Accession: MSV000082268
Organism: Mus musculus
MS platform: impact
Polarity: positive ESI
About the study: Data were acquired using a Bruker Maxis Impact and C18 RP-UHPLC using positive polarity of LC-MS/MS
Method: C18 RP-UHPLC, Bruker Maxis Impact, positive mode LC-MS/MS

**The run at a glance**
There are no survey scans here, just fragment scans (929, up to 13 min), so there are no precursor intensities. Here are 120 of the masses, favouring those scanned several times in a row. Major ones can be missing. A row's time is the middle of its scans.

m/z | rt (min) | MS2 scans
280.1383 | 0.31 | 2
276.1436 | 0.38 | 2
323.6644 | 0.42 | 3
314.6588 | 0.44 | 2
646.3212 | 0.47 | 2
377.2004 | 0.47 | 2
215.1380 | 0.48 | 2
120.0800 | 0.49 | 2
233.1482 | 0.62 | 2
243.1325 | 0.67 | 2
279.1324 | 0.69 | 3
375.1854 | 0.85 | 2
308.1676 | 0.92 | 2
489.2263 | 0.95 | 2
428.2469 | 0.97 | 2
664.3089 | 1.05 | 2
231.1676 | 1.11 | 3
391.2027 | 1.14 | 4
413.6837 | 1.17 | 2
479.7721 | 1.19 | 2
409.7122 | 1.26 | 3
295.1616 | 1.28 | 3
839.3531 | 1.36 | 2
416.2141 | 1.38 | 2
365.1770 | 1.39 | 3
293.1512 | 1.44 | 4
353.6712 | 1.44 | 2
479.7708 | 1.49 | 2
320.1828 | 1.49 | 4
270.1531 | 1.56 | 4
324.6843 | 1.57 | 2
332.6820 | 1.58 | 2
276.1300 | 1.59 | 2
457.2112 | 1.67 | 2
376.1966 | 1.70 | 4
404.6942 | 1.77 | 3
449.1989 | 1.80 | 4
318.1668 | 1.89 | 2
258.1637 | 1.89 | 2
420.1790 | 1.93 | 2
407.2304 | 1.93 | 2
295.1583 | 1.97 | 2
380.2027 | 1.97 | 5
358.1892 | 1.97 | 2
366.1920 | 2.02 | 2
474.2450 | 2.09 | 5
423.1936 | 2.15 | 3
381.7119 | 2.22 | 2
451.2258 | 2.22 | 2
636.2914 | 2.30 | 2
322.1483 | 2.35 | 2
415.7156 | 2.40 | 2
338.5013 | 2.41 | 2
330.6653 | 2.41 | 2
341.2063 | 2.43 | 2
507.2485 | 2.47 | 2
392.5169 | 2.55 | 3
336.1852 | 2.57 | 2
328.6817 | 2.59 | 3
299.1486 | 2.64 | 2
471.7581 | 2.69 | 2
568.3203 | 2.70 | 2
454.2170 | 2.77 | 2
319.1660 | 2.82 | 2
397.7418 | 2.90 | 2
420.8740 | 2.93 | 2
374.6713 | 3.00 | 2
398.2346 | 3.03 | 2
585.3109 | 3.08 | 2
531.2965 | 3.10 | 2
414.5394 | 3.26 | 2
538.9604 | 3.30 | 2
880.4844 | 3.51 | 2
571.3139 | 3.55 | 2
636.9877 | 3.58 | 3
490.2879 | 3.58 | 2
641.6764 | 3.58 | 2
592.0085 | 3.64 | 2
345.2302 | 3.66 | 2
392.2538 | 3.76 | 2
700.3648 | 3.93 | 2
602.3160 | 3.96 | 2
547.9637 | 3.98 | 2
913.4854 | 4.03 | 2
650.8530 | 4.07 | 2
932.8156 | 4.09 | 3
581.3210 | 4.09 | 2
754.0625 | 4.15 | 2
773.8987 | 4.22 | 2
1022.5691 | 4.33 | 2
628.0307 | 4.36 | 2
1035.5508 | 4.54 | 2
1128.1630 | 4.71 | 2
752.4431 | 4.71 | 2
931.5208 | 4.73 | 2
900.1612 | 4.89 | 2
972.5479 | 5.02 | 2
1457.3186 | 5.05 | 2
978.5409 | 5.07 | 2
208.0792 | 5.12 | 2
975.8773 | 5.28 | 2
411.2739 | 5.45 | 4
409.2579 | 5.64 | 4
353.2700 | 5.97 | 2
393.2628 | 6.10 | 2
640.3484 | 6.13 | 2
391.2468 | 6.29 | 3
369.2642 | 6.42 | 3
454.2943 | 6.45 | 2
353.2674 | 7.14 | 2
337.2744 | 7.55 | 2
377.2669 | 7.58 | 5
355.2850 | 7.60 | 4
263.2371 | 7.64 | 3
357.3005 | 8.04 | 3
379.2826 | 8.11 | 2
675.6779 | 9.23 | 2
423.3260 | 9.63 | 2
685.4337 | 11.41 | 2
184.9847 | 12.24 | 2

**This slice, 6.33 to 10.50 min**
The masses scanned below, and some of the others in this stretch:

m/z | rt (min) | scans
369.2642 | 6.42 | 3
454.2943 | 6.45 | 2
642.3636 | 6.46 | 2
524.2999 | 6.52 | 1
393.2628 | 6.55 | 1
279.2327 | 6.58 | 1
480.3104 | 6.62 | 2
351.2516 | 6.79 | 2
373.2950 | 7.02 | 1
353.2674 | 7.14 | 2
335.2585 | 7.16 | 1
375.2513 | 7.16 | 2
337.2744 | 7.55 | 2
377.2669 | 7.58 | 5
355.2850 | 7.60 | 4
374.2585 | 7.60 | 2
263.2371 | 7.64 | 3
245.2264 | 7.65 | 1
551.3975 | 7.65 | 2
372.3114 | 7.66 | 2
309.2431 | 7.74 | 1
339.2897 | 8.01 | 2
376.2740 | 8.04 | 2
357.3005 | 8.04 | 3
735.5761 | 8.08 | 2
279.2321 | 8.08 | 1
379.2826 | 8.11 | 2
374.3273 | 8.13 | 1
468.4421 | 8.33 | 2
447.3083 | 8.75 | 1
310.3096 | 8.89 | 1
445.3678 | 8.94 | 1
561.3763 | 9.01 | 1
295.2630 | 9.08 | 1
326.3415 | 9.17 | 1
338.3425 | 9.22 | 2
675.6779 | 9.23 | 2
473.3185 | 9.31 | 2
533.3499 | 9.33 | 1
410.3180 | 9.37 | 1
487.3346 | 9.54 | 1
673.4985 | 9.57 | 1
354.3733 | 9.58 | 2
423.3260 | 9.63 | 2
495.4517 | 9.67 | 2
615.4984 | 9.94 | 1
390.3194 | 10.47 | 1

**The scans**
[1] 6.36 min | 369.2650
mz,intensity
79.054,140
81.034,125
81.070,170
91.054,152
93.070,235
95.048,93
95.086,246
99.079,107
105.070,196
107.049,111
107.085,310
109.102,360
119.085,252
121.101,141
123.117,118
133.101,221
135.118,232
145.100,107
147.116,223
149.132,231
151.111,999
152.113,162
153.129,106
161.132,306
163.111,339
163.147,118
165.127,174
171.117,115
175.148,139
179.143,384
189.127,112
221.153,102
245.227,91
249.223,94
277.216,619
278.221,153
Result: Tentatively the lipid MG 18:3;O (C21H36O5, [M+H]+).
Assigned peaks: 277.216 = C18H29O2+ (C3H8O3 lost) | 249.223 = C17H29O+ | 245.227 = C18H29+ | 221.153 = C14H21O2+ | 189.127 = C13H17O+ | 179.143 = C12H19O+ | 175.148 = C13H19+ | 171.117 = C13H15+ | 165.127 = C11H17O+ | 163.147 = C12H19+ | 163.111 = C11H15O+ | 161.132 = C12H17+ | 151.111 = C10H15O+ | 149.132 = C11H17+ | 147.116 = C11H15+ | 145.100 = C11H13+ | 135.118 = C10H15+ | 133.101 = C10H13+ | 123.117 = C9H15+ | 121.101 = C9H13+ | 119.085 = C9H11+ | 109.102 = C8H13+ | 107.085 = C8H11+ | 107.049 = C7H7O+ | 105.070 = C8H9+ | 95.086 = C7H11+ | 95.048 = C6H7O+ | 93.070 = C7H9+ | 91.054 = C7H7+ | 81.070 = C6H9+ | 81.034 = C5H5O+ | 79.054 = C6H7+

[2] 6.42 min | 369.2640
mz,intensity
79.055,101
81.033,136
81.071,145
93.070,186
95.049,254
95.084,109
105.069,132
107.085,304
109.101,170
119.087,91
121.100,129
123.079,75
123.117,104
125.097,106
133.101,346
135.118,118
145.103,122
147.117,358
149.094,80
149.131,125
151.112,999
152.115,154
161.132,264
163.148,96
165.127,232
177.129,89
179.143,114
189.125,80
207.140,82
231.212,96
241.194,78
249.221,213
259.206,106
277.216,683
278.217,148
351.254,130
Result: Probably MG 18:3;O, C21H36O5, as [M+H]+.
Assigned peaks: 351.254 = C21H35O4+ (H2O lost) | 277.216 = C18H29O2+ (C3H8O3 lost) | 259.206 = C18H27O+ | 249.221 = C17H29O+ | 241.194 = C18H25+ | 231.212 = C17H27+ | 207.140 = C13H19O2+ | 189.125 = C13H17O+ | 179.143 = C12H19O+ | 177.129 = C12H17O+ | 165.127 = C11H17O+ | 163.148 = C12H19+ | 161.132 = C12H17+ | 151.112 = C10H15O+ | 149.131 = C11H17+ | 147.117 = C11H15+ | 145.103 = C11H13+ | 135.118 = C10H15+ | 133.101 = C10H13+ | 125.097 = C8H13O+ | 123.117 = C9H15+ | 123.079 = C8H11O+ | 121.100 = C9H13+ | 119.087 = C9H11+ | 109.101 = C8H13+ | 107.085 = C8H11+ | 105.069 = C8H9+ | 95.084 = C7H11+ | 95.049 = C6H7O+ | 93.070 = C7H9+ | 81.071 = C6H9+ | 81.033 = C5H5O+ | 79.055 = C6H7+

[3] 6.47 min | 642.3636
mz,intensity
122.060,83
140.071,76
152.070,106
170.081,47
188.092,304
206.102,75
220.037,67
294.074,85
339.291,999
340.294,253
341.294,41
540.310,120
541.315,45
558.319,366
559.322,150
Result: Tentative formulas, best first: C36H52NO9+, score 0.49. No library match.

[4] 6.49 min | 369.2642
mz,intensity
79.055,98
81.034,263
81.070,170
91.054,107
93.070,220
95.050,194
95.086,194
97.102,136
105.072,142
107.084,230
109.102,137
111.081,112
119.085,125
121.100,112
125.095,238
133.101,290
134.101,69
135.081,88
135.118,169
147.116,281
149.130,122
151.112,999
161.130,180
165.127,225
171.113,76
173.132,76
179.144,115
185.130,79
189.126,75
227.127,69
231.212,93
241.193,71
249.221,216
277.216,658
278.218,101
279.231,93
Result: Probably MG 18:3;O, C21H36O5, as [M+H]+.
Assigned peaks: 279.231 = C18H31O2+ (C3H6O3 lost) | 277.216 = C18H29O2+ (C3H8O3 lost) | 249.221 = C17H29O+ | 241.193 = C18H25+ | 231.212 = C17H27+ | 227.127 = C12H19O4+ | 189.126 = C13H17O+ | 179.144 = C12H19O+ | 173.132 = C13H17+ | 165.127 = C11H17O+ | 151.112 = C10H15O+ | 147.116 = C11H15+ | 135.118 = C10H15+ | 135.081 = C9H11O+ | 133.101 = C10H13+ | 125.095 = C8H13O+ | 121.100 = C9H13+ | 119.085 = C9H11+ | 111.081 = C7H11O+ | 109.102 = C8H13+ | 107.084 = C8H11+ | 97.102 = C7H13+ | 95.086 = C7H11+ | 95.050 = C6H7O+ | 93.070 = C7H9+ | 91.054 = C7H7+ | 81.070 = C6H9+ | 81.034 = C5H5O+ | 79.055 = C6H7+

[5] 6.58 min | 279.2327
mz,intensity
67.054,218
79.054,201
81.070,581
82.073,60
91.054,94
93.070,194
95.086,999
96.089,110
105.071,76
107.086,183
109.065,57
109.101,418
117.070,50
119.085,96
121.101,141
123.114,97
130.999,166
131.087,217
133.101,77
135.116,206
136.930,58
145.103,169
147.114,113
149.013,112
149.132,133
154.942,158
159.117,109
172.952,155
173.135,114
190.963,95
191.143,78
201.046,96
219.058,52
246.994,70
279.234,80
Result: The ion is C18H31O2+. Likely class: Fatty Acyls.
Assigned peaks: 279.234 = precursor | 191.143 = C13H19O+ (C5H12O lost) | 149.132 = C11H17+ | 145.103 = C11H13+ | 135.116 = C10H15+ | 133.101 = C10H13+ | 121.101 = C9H13+ | 119.085 = C9H11+ | 117.070 = C9H9+ | 109.101 = C8H13+ | 109.065 = C7H9O+ | 107.086 = C8H11+ | 105.071 = C8H9+ | 95.086 = C7H11+ | 93.070 = C7H9+ | 91.054 = C7H7+ | 81.070 = C6H9+ | 79.054 = C6H7+ | 67.054 = C5H7+

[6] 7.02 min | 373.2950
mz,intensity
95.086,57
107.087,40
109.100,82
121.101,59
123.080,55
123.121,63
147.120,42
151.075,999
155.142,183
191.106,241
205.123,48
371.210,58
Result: Tentative formulas, best first: C21H41O5+, score 0.60. The first would be C21H40O5 as [M+H]+. If C21H41O5+: assigned product ions: 205.123 C13H17O2+, 191.106 C12H15O2+, 155.142 C10H19O+, 151.075 C9H11O2+, 123.080 C8H11O+, 121.101 C9H13+, 109.100 C8H13+, 95.086 C7H11+. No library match.

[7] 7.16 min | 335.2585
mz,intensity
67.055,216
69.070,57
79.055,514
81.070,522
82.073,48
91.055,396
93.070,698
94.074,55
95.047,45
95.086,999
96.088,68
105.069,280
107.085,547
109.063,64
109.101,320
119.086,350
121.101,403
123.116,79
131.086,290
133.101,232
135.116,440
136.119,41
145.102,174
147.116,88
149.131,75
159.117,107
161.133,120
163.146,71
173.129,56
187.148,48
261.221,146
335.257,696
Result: The ion is C21H35O3+.
Assigned peaks: 335.257 = precursor | 261.221 = C18H29O+ (C3H6O2 lost) | 187.148 = C14H19+ | 161.133 = C12H17+ | 159.117 = C12H15+ | 149.131 = C11H17+ | 147.116 = C11H15+ | 145.102 = C11H13+ | 135.116 = C10H15+ | 133.101 = C10H13+ | 131.086 = C10H11+ | 123.116 = C9H15+ | 121.101 = C9H13+ | 119.086 = C9H11+ | 109.101 = C8H13+ | 109.063 = C7H9O+ | 107.085 = C8H11+ | 105.069 = C8H9+ | 95.086 = C7H11+ | 93.070 = C7H9+ | 91.055 = C7H7+ | 81.070 = C6H9+ | 79.055 = C6H7+ | 69.070 = C5H9+ | 67.055 = C5H7+

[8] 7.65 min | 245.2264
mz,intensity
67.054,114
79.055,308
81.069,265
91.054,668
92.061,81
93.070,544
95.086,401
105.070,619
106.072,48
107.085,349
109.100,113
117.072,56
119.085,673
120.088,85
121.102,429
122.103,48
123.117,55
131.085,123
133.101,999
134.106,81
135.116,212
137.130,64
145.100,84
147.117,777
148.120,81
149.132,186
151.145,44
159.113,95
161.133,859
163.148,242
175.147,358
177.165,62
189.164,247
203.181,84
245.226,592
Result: The ion is C18H29+.
Assigned peaks: 245.226 = precursor | 203.181 = C15H23+ (C3H6 lost) | 189.164 = C14H21+ (C4H8 lost) | 177.165 = C13H21+ (C5H8 lost) | 175.147 = C13H19+ (C5H10 lost) | 163.148 = C12H19+ (C6H10 lost) | 161.133 = C12H17+ (C6H12 lost) | 149.132 = C11H17+ (C7H12 lost) | 147.117 = C11H15+ (C7H14 lost) | 145.100 = C11H13+ | 135.116 = C10H15+ | 133.101 = C10H13+ | 131.085 = C10H11+ | 123.117 = C9H15+ | 121.102 = C9H13+ | 119.085 = C9H11+ | 109.100 = C8H13+ | 107.085 = C8H11+ | 105.070 = C8H9+ | 95.086 = C7H11+ | 93.070 = C7H9+ | 91.054 = C7H7+ | 81.069 = C6H9+ | 79.055 = C6H7+ | 67.054 = C5H7+

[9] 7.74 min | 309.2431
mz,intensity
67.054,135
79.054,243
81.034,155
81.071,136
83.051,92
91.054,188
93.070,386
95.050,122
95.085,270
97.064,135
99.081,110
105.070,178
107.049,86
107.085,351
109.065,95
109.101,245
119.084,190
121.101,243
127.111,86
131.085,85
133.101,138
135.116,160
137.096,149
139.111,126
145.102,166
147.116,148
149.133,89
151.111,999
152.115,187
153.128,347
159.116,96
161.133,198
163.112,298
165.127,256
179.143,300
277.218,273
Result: Likely formula C19H32O3 ([M+H]+, ion C19H33O3+). Likely class: Fatty Acyls.
Assigned peaks: 277.218 = C18H29O2+ (CH4O lost) | 179.143 = C12H19O+ | 165.127 = C11H17O+ | 163.112 = C11H15O+ | 161.133 = C12H17+ | 159.116 = C12H15+ | 153.128 = C10H17O+ | 151.111 = C10H15O+ | 149.133 = C11H17+ | 147.116 = C11H15+ | 145.102 = C11H13+ | 139.111 = C9H15O+ | 137.096 = C9H13O+ | 135.116 = C10H15+ | 133.101 = C10H13+ | 131.085 = C10H11+ | 127.111 = C8H15O+ | 121.101 = C9H13+ | 119.084 = C9H11+ | 109.101 = C8H13+ | 109.065 = C7H9O+ | 107.085 = C8H11+ | 107.049 = C7H7O+ | 105.070 = C8H9+ | 99.081 = C6H11O+ | 97.064 = C6H9O+ | 95.085 = C7H11+ | 95.050 = C6H7O+ | 93.070 = C7H9+ | 91.054 = C7H7+ | 83.051 = C5H7O+ | 81.071 = C6H9+ | 81.034 = C5H5O+ | 79.054 = C6H7+ | 67.054 = C5H7+

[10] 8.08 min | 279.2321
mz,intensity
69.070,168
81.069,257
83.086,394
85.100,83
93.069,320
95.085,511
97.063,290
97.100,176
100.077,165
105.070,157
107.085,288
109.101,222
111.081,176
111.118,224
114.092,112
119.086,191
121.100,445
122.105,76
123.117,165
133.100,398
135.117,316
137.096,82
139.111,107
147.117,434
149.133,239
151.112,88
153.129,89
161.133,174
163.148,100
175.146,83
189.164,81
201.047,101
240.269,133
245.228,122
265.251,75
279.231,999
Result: The ion is C18H31O2+.
Assigned peaks: 279.231 = precursor | 189.164 = C14H21+ (C4H10O2 lost) | 175.146 = C13H19+ | 163.148 = C12H19+ | 161.133 = C12H17+ | 151.112 = C10H15O+ | 149.133 = C11H17+ | 147.117 = C11H15+ | 139.111 = C9H15O+ | 137.096 = C9H13O+ | 135.117 = C10H15+ | 133.100 = C10H13+ | 123.117 = C9H15+ | 121.100 = C9H13+ | 119.086 = C9H11+ | 111.118 = C8H15+ | 111.081 = C7H11O+ | 109.101 = C8H13+ | 107.085 = C8H11+ | 105.070 = C8H9+ | 97.100 = C7H13+ | 97.063 = C6H9O+ | 95.085 = C7H11+ | 93.069 = C7H9+ | 85.100 = C6H13+ | 83.086 = C6H11+ | 81.069 = C6H9+ | 69.070 = C5H9+

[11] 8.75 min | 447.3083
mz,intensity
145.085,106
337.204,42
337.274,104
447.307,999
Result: Best ion formula, uncertain: C25H44NaO5+.
Assigned peaks: 447.307 = precursor | 145.085 = C7H13O3+

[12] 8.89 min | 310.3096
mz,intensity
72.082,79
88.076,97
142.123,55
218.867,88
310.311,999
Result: Best ion formula, uncertain: C20H40NO+.
Candidates for C20H39NO [M+H]+, with the chance of each: 1-Hexadecanoylpyrrolidine, CCCCCCCCCCCCCCCC(=O)N1CCCC1, p=0.39 | not listed, p=0.61
Assigned peaks: 310.311 = precursor | 142.123 = C8H16NO+ | 88.076 = C4H10NO+ | 72.082 = C4H10N+

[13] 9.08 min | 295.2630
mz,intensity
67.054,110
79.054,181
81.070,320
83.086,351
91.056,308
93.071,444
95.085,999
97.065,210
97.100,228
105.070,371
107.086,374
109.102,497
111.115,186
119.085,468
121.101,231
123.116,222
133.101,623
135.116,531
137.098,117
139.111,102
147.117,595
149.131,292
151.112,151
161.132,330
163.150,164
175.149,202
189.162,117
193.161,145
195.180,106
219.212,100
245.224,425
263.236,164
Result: The ion is C19H35O2+.
Assigned peaks: 263.236 = C18H31O+ (CH4O lost) | 245.224 = C18H29+ | 219.212 = C16H27+ (C3H8O2 lost) | 163.150 = C12H19+ | 161.132 = C12H17+ | 151.112 = C10H15O+ | 149.131 = C11H17+ | 147.117 = C11H15+ | 139.111 = C9H15O+ | 135.116 = C10H15+ | 133.101 = C10H13+ | 123.116 = C9H15+ | 121.101 = C9H13+ | 119.085 = C9H11+ | 109.102 = C8H13+ | 107.086 = C8H11+ | 105.070 = C8H9+ | 97.100 = C7H13+ | 97.065 = C6H9O+ | 95.085 = C7H11+ | 93.071 = C7H9+ | 91.056 = C7H7+ | 83.086 = C6H11+ | 81.070 = C6H9+ | 79.054 = C6H7+ | 67.054 = C5H7+

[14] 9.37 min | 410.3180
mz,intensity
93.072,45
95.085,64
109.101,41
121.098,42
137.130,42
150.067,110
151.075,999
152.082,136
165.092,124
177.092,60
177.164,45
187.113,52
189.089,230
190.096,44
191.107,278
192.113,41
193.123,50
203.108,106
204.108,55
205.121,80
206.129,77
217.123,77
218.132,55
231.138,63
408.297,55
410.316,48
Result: No confident formula. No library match. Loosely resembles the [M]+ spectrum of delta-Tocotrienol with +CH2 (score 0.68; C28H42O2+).

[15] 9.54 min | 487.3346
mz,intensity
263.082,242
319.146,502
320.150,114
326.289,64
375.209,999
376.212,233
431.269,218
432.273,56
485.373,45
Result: Likely formula C30H47O3P ([M+H]+, ion C30H48O3P+). A better scan would help confirm this.
Candidates for C30H47O3P [M+H]+, with the chance of each: CCP(=O)(Oc1ccc(C(C)(C)C)cc1C(C)(C)C)Oc1ccc(C(C)(C)C)cc1C(C)(C)C (in silico), p=0.07 | bis(2,4-ditert-butyl-6-methylphenyl) hydrogen phosphite, Cc1cc(C(C)(C)C)cc(C(C)(C)C)c1OP(O)Oc1c(C)cc(C(C)(C)C)cc1C(C)(C)C, p=0.06 | bis(2,4-ditert-butylphenyl) ethyl phosphite, CCOP(Oc1ccc(C(C)(C)C)cc1C(C)(C)C)Oc1ccc(C(C)(C)C)cc1C(C)(C)C, p=0.04 | bis(2,6-ditert-butyl-4-methylphenyl) hydrogen phosphite, Cc1cc(C(C)(C)C)c(OP(O)Oc2c(C(C)(C)C)cc(C)cc2C(C)(C)C)c(C(C)(C)C)c1, p=0.04 | not listed, p=0.79
Assigned peaks: 431.269 = C26H40O3P+ (C4H8 lost) | 375.209 = C22H32O3P+ | 319.146 = C18H24O3P+ | 263.082 = C14H16O3P+

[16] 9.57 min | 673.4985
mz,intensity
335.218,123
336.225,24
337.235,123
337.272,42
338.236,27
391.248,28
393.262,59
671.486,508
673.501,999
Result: Best ion formula, uncertain: C39H70NaO7+.

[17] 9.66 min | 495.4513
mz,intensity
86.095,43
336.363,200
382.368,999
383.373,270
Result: Tentative formulas, best first: C30H59N2O3+, score 0.51. The first would be C30H58N2O3 as [M+H]+. If C30H59N2O3+: fragments: 382.368 C24H48NO2+, 336.363 C23H46N+, 86.095 C5H12N+. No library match.

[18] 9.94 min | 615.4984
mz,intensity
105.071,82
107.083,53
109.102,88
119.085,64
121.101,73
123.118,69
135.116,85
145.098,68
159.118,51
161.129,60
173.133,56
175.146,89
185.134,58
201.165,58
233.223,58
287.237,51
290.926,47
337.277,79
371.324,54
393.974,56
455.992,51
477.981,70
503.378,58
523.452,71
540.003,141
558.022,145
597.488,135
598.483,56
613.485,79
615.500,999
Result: Best ion formula, uncertain: C39H67O5+.
Assigned peaks: 615.500 = precursor | 597.488 = C39H65O4+ (H2O lost) | 523.452 = C36H59O2+ (C3H8O3 lost) | 503.378 = C31H51O5+ | 337.277 = C21H37O3+ | 287.237 = C20H31O+ | 201.165 = C15H21+ | 185.134 = C14H17+ | 173.133 = C13H17+ | 159.118 = C12H15+ | 135.116 = C10H15+ | 123.118 = C9H15+ | 121.101 = C9H13+ | 119.085 = C9H11+ | 109.102 = C8H13+ | 105.071 = C8H9+

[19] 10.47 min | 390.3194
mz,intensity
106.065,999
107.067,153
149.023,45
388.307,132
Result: Tentative formulas, best first: C25H44NS+, score 0.21; C21H44NO5+, score 0.10. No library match.

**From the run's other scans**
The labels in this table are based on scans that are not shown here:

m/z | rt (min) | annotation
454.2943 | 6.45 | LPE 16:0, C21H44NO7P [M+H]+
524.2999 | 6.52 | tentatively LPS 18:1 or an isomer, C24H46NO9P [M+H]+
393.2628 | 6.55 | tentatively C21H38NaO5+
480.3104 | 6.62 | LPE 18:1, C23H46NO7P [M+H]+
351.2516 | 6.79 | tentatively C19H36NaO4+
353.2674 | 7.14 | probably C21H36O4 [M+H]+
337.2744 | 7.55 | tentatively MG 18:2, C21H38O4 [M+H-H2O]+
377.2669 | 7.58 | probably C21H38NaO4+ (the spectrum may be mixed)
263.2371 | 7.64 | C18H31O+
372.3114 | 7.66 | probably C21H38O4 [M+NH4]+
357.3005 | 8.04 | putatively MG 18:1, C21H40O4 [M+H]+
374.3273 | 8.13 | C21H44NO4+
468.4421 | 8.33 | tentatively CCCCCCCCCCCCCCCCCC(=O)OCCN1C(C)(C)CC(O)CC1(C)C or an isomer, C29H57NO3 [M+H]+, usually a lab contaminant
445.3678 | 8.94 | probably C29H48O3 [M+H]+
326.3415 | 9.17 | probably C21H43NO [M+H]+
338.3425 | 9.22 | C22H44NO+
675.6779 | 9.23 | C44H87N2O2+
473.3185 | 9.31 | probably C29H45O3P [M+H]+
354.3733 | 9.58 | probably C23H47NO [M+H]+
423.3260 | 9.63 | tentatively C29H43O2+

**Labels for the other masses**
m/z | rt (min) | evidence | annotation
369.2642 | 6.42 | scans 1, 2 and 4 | likely MG 18:3;O, C21H36O5 [M+H]+
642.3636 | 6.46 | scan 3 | unknown
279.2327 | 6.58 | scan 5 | C18H31O2+
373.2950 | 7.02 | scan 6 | unknown
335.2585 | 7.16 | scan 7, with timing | probably [M+H-H2O]+ of the molecule that gives 353.2674 (C21H36O4)
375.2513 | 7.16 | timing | probably [M+Na]+ of the molecule that gives 353.2674 (C21H36O4)
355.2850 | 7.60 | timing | probably [M+H]+ of the molecule that gives 337.2744 (tentatively MG 18:2)
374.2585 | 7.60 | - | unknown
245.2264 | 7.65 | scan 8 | C18H29+
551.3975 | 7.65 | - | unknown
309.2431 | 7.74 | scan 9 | probably C19H32O3 [M+H]+
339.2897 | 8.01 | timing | probably [M+H-H2O]+ of the molecule that gives 357.3005 (putatively MG 18:1)
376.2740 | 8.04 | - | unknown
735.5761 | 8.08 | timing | probably [2M+Na]+ of the molecule that gives 357.3005 (putatively MG 18:1)
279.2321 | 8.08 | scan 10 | C18H31O2+
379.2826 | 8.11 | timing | probably [M+Na]+ of the molecule that gives 357.3005 (putatively MG 18:1)
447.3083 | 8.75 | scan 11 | tentatively C25H44NaO5+
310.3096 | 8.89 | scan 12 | tentatively C20H40NO+
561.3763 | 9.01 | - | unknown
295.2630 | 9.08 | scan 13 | C19H35O2+
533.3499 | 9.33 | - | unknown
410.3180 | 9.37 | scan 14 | unknown
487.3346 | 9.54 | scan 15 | probably C30H47O3P [M+H]+
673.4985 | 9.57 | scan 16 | tentatively C39H70NaO7+
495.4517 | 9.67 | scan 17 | unknown
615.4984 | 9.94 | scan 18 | tentatively C39H67O5+
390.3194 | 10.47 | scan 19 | unknown

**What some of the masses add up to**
- At 7.14 min, 3 masses probably come from one molecule, C21H36O4: 353.2674 [M+H]+, 375.2513 [M+Na]+ and 335.2585 [M+H-H2O]+.
- At 7.55 min, 2 masses probably come from one molecule, tentatively MG 18:2 (C21H38O4): 337.2744 [M+H-H2O]+ and 355.2850 [M+H]+.
- At 8.04 min, 4 masses probably come from one molecule, putatively MG 18:1 (C21H40O4): 357.3005 [M+H]+, 379.2826 [M+Na]+, 339.2897 [M+H-H2O]+ and 735.5761 [2M+Na]+.